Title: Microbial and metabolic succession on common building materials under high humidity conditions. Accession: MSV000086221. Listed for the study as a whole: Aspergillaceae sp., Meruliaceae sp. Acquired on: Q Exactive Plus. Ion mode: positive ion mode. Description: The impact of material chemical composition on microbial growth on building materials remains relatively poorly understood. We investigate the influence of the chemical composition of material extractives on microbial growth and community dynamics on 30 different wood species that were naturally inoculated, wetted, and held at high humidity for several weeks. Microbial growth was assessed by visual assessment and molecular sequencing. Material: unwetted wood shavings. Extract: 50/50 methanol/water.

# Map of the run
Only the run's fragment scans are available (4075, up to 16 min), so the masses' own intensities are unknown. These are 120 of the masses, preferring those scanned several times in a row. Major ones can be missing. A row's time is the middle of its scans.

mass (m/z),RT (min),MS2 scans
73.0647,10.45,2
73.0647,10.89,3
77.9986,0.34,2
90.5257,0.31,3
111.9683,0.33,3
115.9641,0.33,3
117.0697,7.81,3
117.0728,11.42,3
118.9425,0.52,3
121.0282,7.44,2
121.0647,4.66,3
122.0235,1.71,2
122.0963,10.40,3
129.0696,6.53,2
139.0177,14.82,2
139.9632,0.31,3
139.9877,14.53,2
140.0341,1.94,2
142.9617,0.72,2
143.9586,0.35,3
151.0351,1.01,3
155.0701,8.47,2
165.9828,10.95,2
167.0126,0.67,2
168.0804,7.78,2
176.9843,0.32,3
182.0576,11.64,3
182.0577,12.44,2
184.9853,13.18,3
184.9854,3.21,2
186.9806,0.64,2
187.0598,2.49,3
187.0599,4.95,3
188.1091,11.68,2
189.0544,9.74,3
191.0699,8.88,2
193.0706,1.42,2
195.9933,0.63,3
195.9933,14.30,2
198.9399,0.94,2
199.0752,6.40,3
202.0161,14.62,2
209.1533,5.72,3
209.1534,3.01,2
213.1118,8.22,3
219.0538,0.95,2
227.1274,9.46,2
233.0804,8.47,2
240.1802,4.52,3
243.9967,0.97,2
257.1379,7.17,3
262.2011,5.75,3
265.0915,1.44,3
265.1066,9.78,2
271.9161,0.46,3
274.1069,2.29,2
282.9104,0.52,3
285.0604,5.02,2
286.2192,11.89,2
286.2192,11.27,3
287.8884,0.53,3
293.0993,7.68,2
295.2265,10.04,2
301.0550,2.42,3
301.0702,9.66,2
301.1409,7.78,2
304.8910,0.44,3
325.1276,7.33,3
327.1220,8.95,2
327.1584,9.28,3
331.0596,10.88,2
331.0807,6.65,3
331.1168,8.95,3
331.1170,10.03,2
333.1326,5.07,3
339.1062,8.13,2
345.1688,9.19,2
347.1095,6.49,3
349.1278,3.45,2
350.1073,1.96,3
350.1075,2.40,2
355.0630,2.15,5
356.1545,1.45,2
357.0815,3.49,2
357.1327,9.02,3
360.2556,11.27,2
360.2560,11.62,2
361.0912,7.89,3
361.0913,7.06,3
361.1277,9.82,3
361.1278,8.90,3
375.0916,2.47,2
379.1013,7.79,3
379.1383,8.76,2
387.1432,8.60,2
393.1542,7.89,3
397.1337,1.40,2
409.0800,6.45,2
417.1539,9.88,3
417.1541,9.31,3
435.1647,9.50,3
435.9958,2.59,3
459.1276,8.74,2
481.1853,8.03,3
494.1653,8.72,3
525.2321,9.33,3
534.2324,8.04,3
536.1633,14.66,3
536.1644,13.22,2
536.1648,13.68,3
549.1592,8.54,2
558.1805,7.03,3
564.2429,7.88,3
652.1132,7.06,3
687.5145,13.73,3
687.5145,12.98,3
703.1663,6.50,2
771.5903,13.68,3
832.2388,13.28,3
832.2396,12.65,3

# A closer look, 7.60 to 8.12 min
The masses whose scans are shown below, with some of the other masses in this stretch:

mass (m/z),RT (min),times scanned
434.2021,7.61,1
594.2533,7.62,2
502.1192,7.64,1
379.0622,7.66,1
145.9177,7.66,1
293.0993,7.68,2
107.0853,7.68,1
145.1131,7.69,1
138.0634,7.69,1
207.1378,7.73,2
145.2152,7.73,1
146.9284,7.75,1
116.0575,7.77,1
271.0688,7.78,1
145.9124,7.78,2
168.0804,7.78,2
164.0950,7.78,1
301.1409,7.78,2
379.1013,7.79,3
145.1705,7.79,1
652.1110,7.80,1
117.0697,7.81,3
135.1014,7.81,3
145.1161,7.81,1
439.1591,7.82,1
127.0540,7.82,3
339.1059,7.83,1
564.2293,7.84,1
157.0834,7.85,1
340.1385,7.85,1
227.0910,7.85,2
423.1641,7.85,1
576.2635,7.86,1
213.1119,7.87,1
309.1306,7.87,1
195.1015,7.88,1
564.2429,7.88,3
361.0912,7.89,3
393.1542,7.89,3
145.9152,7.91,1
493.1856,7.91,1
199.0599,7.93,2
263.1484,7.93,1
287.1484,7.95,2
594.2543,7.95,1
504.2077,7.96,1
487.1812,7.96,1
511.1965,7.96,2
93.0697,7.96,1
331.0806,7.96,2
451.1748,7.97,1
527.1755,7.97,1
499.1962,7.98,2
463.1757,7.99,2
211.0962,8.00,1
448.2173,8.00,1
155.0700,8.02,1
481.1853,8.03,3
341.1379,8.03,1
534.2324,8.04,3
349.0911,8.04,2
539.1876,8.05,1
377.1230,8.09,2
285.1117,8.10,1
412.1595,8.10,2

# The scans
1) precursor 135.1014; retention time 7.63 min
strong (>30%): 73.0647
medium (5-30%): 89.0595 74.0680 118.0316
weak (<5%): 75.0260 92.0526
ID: Peaks explained: 89.0595 C4H9O2+, 73.0647 C4H9O+. The ion is C6H15O3+. Class: Organooxygen compounds.

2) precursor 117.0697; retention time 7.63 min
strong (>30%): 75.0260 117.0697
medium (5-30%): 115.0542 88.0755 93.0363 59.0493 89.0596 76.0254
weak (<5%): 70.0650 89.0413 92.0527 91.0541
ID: The ion is C9H9+. This scan alone may not settle the call. Some main peaks are unassigned, so the spectrum may be mixed.

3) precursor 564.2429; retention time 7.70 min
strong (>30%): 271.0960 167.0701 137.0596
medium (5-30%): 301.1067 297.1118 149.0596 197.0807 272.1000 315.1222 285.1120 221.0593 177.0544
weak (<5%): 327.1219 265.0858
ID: Fragments: 301.1067 C17H17O5+, 271.0960 C16H15O4+, 167.0701 C9H11O3+, 137.0596 C8H9O2+. C28H38NO11+; most likely C28H34O11 as [M+NH4]+. No structure assigned.

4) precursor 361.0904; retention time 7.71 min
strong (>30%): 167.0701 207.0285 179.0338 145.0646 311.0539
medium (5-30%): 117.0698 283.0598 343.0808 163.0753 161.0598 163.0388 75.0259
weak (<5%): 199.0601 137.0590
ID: Losses from the precursor: H2O to 343.0808. Peaks explained: 207.0285 C10H7O5+, 179.0338 C9H7O4+, 167.0701 C9H11O3+, 145.0646 C10H9O+. C18H17O8+; most likely C18H16O8 as [M+H]+. No structure assigned.

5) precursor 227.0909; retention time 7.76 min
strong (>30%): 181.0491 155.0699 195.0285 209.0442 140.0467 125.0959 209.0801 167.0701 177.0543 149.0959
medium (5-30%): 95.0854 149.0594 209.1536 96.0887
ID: Fragments: 181.0491 C9H9O4+, 155.0699 C8H11O3+, 125.0959 C8H13O+. C11H15O5+; most likely C11H14O5 as [M+H]+. No structure assigned. Class: Organooxygen compounds.
Structure candidates for C11H14O5 [M+H]+, most likely first: COc1cc(C(=O)CCO)cc(OC)c1O (19%); 3-hydroxy-1-(2-hydroxy-4,5-dimethoxyphenyl)propan-1-one, COc1cc(O)c(C(=O)CCO)cc1OC (4%); 3-hydroxy-1-(3-hydroxy-4,5-dimethoxyphenyl)propan-1-one, COc1cc(C(=O)CCO)cc(O)c1OC (4%); not listed (73%)

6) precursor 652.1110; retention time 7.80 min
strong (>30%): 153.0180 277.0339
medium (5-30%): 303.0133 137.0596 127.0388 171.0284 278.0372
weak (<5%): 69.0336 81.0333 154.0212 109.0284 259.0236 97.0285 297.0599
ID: Fragments: 277.0339 C13H9O7+, 153.0180 C7H5O4+. C27H26NO18+; most likely C27H22O18 as [M+NH4]+. No structure assigned. Class: Tannins.

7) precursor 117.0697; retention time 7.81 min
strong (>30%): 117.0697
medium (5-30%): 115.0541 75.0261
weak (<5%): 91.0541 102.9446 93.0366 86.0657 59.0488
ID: The ion is C9H9+.

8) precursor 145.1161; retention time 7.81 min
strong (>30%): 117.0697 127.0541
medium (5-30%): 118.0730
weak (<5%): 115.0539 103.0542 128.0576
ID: No annotation.

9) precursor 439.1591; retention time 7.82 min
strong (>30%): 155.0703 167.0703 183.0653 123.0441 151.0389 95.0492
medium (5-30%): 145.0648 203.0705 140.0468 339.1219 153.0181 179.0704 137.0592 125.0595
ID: Fragments: 167.0703 C9H11O3+, 155.0703 C8H11O3+. C21H27O10+; most likely C21H26O10 as [M+H]+. No structure assigned.
Structure candidates for C21H26O10 [M+H]+, most likely first: COc1cc(C(O)C(CO)Oc2c(OC)cc(C(=O)CO)cc2OC)cc(OC)c1O (in silico) (19%); not listed (81%)

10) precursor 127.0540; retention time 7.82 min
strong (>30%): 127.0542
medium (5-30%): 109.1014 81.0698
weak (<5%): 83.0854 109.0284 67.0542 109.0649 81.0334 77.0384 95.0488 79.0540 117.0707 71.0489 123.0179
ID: Unknown.

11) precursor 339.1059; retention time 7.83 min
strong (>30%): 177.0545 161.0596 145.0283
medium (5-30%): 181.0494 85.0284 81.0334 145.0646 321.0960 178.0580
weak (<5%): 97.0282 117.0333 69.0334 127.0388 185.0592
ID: Fragments: 177.0545 C10H9O3+, 161.0596 C10H9O2+, 145.0283 C9H5O2+. The ion is C16H19O8+.

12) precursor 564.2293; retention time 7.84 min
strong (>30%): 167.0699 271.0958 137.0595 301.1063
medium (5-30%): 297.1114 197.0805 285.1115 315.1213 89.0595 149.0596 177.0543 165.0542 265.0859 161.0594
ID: Low-mass fragments fit 137.0595 C8H9O2+, 89.0595 C4H9O2+.

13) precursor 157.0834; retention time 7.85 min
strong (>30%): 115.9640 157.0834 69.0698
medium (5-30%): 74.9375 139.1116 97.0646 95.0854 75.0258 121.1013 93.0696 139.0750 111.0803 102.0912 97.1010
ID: The ion is C6H14NaO3+. This ion alone may not settle the call. Some main peaks are unassigned, so the spectrum may be mixed.

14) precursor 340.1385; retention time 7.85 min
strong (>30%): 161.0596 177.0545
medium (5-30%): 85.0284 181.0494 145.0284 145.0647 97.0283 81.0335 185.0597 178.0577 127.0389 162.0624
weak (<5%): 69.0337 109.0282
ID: Peaks explained: 181.0494 C9H9O4+, 177.0545 C10H9O3+, 161.0596 C10H9O2+, 145.0647 C10H9O+, 145.0284 C9H5O2+, 85.0284 C4H5O2+. Tentative composition C16H22NO7+.

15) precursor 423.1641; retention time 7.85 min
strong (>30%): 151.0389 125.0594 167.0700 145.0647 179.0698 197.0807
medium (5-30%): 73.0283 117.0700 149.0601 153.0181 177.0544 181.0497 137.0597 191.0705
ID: Assigned product ions: 197.0807 C10H13O4+, 179.0698 C10H11O3+, 167.0700 C9H11O3+, 151.0389 C8H7O3+, 145.0647 C10H9O+, 125.0594 C7H9O2+. The ion is C21H27O9+.

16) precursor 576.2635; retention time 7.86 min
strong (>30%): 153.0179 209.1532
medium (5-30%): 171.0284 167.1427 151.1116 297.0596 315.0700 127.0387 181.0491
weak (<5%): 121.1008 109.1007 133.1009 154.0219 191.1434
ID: Peaks explained: 297.0596 C13H13O8+, 209.1532 C13H21O2+, 171.0284 C7H7O5+, 167.1427 C11H19O+, 153.0179 C7H5O4+, 151.1116 C10H15O+. C26H42NO13+; most likely C26H38O13 as [M+NH4]+. No structure assigned.
Structure candidates for C26H38O13 [M+NH4]+, most likely first: CC(C=CC1(O)C(C)(C)CC(O)CC1(C)O)OC1OC(COC(=O)c2cc(O)c(O)c(O)c2)C(O)C(O)C1O (20%); not listed (80%)

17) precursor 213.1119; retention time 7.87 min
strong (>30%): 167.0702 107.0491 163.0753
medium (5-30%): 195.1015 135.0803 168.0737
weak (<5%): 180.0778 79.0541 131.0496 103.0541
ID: Assigned ions: 195.1015 C11H15O3+, 167.0702 C9H11O3+, 163.0753 C10H11O2+, 135.0803 C9H11O+, 107.0491 C7H7O+. The ion is C11H17O4+.

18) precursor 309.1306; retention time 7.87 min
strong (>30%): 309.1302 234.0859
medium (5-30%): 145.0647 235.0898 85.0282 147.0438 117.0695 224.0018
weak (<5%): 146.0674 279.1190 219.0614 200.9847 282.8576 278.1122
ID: Assigned product ions: 147.0438 C9H7O2+, 145.0647 C10H9O+, 117.0695 C9H9+, 85.0282 C4H5O2+. C14H22NaO6+; most likely C14H22O6 as [M+Na]+. No structure assigned.
Structure candidates for C14H22O6 [M+Na]+, most likely first: COc1cc(CCCO)cc(OC)c1OC(CO)CO (48%); not listed (52%)

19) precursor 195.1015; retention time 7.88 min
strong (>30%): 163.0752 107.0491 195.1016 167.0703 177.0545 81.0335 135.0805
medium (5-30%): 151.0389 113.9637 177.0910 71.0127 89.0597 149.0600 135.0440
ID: Losses from the precursor: H2O to 177.0910, C2H4 to 167.0703, CH4O to 163.0752, C2H4O2 to 135.0805. Assigned product ions: 167.0703 C9H11O3+, 163.0752 C10H11O2+, 107.0491 C7H7O+, 81.0335 C5H5O+. C11H15O3+; most likely C11H14O3 as [M+H]+. No structure assigned.
Structure candidates for C11H14O3 [M+H]+, most likely first: 2,6-Dimethoxy-4-(1-propenyl)phenol, CC=Cc1cc(OC)c(O)c(OC)c1 (14%); not listed (86%)

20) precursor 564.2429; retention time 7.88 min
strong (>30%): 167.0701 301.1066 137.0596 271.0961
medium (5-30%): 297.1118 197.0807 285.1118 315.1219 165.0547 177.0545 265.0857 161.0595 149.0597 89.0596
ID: Assigned product ions: 301.1066 C17H17O5+, 167.0701 C9H11O3+. C28H38NO11+; most likely C28H34O11 as [M+NH4]+. No structure assigned.

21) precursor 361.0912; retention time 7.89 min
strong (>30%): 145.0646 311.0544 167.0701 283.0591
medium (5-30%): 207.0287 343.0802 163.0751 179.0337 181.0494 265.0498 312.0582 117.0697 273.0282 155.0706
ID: Assigned ions: 311.0544 C17H11O6+, 145.0646 C10H9O+. The ion is C18H17O8+.

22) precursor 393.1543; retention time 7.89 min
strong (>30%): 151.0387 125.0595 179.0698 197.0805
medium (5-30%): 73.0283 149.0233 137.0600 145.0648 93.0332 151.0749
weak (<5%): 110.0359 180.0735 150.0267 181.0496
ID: Peaks explained: 197.0805 C10H13O4+, 179.0698 C10H11O3+, 151.0387 C8H7O3+, 125.0595 C7H9O2+. The ion is C20H25O8+.

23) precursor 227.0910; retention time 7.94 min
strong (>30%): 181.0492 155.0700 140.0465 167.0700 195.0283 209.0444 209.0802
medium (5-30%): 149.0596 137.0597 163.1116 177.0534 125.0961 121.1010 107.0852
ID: Assigned product ions: 209.0802 C11H13O4+, 181.0492 C9H9O4+, 167.0700 C9H11O3+, 155.0700 C8H11O3+. C11H15O5+; most likely C11H14O5 as [M+H]+. No structure assigned.
Structure candidates for C11H14O5 [M+H]+, most likely first: COc1cc(C(=O)CCO)cc(OC)c1O (19%); not listed (81%)

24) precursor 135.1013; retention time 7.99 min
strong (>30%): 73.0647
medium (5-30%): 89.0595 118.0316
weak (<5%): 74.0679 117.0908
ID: Peaks explained: 89.0595 C4H9O2+, 73.0647 C4H9O+. The ion is C6H15O3+.

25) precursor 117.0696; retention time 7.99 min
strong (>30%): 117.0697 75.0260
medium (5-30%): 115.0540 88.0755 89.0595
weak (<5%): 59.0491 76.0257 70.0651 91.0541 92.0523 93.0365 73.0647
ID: The ion is C9H9+. This scan alone may not settle the call.

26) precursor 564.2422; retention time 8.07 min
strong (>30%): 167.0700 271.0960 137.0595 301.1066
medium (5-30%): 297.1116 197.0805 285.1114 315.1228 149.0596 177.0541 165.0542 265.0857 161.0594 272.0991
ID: Fragments: 271.0960 C16H15O4+, 167.0700 C9H11O3+. C28H38NO11+; most likely C28H34O11 as [M+NH4]+. No structure assigned.

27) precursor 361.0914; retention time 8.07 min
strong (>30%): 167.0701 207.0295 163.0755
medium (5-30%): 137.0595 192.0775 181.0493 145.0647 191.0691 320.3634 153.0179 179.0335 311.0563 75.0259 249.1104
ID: Assigned product ions: 207.0295 C10H7O5+, 167.0701 C9H11O3+. C18H17O8+; most likely C18H16O8 as [M+H]+. No structure assigned.

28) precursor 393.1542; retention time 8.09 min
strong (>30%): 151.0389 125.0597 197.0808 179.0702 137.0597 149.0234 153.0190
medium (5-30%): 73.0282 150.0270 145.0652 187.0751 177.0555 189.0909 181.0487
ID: Assigned ions: 197.0808 C10H13O4+, 151.0389 C8H7O3+, 125.0597 C7H9O2+. The ion is C20H25O8+.

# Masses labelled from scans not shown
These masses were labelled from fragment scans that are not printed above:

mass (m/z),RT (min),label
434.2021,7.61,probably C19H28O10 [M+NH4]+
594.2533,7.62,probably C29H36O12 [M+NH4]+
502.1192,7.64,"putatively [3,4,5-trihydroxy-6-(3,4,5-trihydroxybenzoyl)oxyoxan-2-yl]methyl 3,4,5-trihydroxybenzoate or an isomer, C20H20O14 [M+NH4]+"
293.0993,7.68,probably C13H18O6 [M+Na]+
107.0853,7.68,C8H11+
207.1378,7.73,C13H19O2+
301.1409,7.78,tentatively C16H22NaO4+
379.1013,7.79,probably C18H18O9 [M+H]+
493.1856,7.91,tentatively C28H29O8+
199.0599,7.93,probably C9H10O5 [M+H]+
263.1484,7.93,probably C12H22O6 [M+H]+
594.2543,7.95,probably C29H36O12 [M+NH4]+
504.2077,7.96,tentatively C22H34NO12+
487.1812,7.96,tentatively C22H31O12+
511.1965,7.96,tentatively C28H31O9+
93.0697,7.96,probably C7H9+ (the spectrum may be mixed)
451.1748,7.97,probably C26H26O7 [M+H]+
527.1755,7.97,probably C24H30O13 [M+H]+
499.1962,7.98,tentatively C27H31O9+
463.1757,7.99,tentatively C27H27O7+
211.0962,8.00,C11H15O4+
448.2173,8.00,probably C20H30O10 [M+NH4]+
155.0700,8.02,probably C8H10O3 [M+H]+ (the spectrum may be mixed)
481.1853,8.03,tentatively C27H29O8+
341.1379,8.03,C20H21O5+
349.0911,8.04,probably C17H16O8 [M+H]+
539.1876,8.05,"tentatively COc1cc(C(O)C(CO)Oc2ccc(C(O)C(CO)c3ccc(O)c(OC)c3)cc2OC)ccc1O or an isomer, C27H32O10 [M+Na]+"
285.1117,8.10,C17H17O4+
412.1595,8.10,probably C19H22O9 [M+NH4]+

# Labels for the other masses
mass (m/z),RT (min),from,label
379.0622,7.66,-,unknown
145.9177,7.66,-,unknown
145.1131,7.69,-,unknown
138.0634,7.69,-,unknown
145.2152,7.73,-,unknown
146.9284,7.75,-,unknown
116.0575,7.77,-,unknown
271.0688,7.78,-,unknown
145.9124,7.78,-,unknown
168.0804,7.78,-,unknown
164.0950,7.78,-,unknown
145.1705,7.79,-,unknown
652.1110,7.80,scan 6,probably C27H22O18 [M+NH4]+
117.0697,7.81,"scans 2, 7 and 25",probably C9H9+ (the spectrum may be mixed)
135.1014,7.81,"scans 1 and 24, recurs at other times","C6H15O3+ (perhaps background, or a peak's tail)"
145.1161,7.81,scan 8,unknown
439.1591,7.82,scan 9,probably C21H26O10 [M+H]+
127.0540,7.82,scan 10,unknown
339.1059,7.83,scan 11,C16H19O8+
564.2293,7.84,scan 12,unknown
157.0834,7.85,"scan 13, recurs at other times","probably C6H14NaO3+ (the spectrum may be mixed) (perhaps background, or a peak's tail)"
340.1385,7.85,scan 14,tentatively C16H22NO7+
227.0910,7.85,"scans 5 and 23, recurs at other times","probably C11H14O5 [M+H]+ (perhaps background, or a peak's tail)"
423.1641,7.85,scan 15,C21H27O9+
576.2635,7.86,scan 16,probably C26H38O13 [M+NH4]+
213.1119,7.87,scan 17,C11H17O4+
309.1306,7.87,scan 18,probably C14H22O6 [M+Na]+
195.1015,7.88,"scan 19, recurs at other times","probably C11H14O3 [M+H]+ (perhaps background, or a peak's tail)"
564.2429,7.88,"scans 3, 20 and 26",probably C28H34O11 [M+NH4]+
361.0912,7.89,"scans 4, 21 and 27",probably C18H16O8 [M+H]+
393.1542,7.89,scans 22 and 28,C20H25O8+
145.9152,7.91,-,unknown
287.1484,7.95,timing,probably [M+H]+ of the molecule that gives 309.1306 (C14H22O6)
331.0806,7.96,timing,probably [M+H-H2O]+ of the molecule that gives 349.0911 (C17H16O8)
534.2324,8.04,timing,probably [M+NH4]+ of the molecule that gives 539.1876 (C27H32O10)
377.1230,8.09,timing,probably [M+H-H2O]+ of the molecule that gives 412.1595 (C19H22O9)

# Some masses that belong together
- At 7.87 min, 2 masses probably come from one molecule, C14H22O6: 309.1306 [M+Na]+ and 287.1484 [M+H]+.
- At 8.04 min, 2 masses probably come from one molecule, C17H16O8: 349.0911 [M+H]+ and 331.0806 [M+H-H2O]+.
- At 8.05 min, 2 masses probably come from one molecule, tentatively COc1cc(C(O)C(CO)Oc2ccc(C(O)C(CO)c3ccc(O)c(OC)c3)cc2OC)ccc1O or an isomer (C27H32O10): 539.1876 [M+Na]+ and 534.2324 [M+NH4]+.
- At 8.10 min, 2 masses probably come from one molecule, C19H22O9: 412.1595 [M+NH4]+ and 377.1230 [M+H-H2O]+.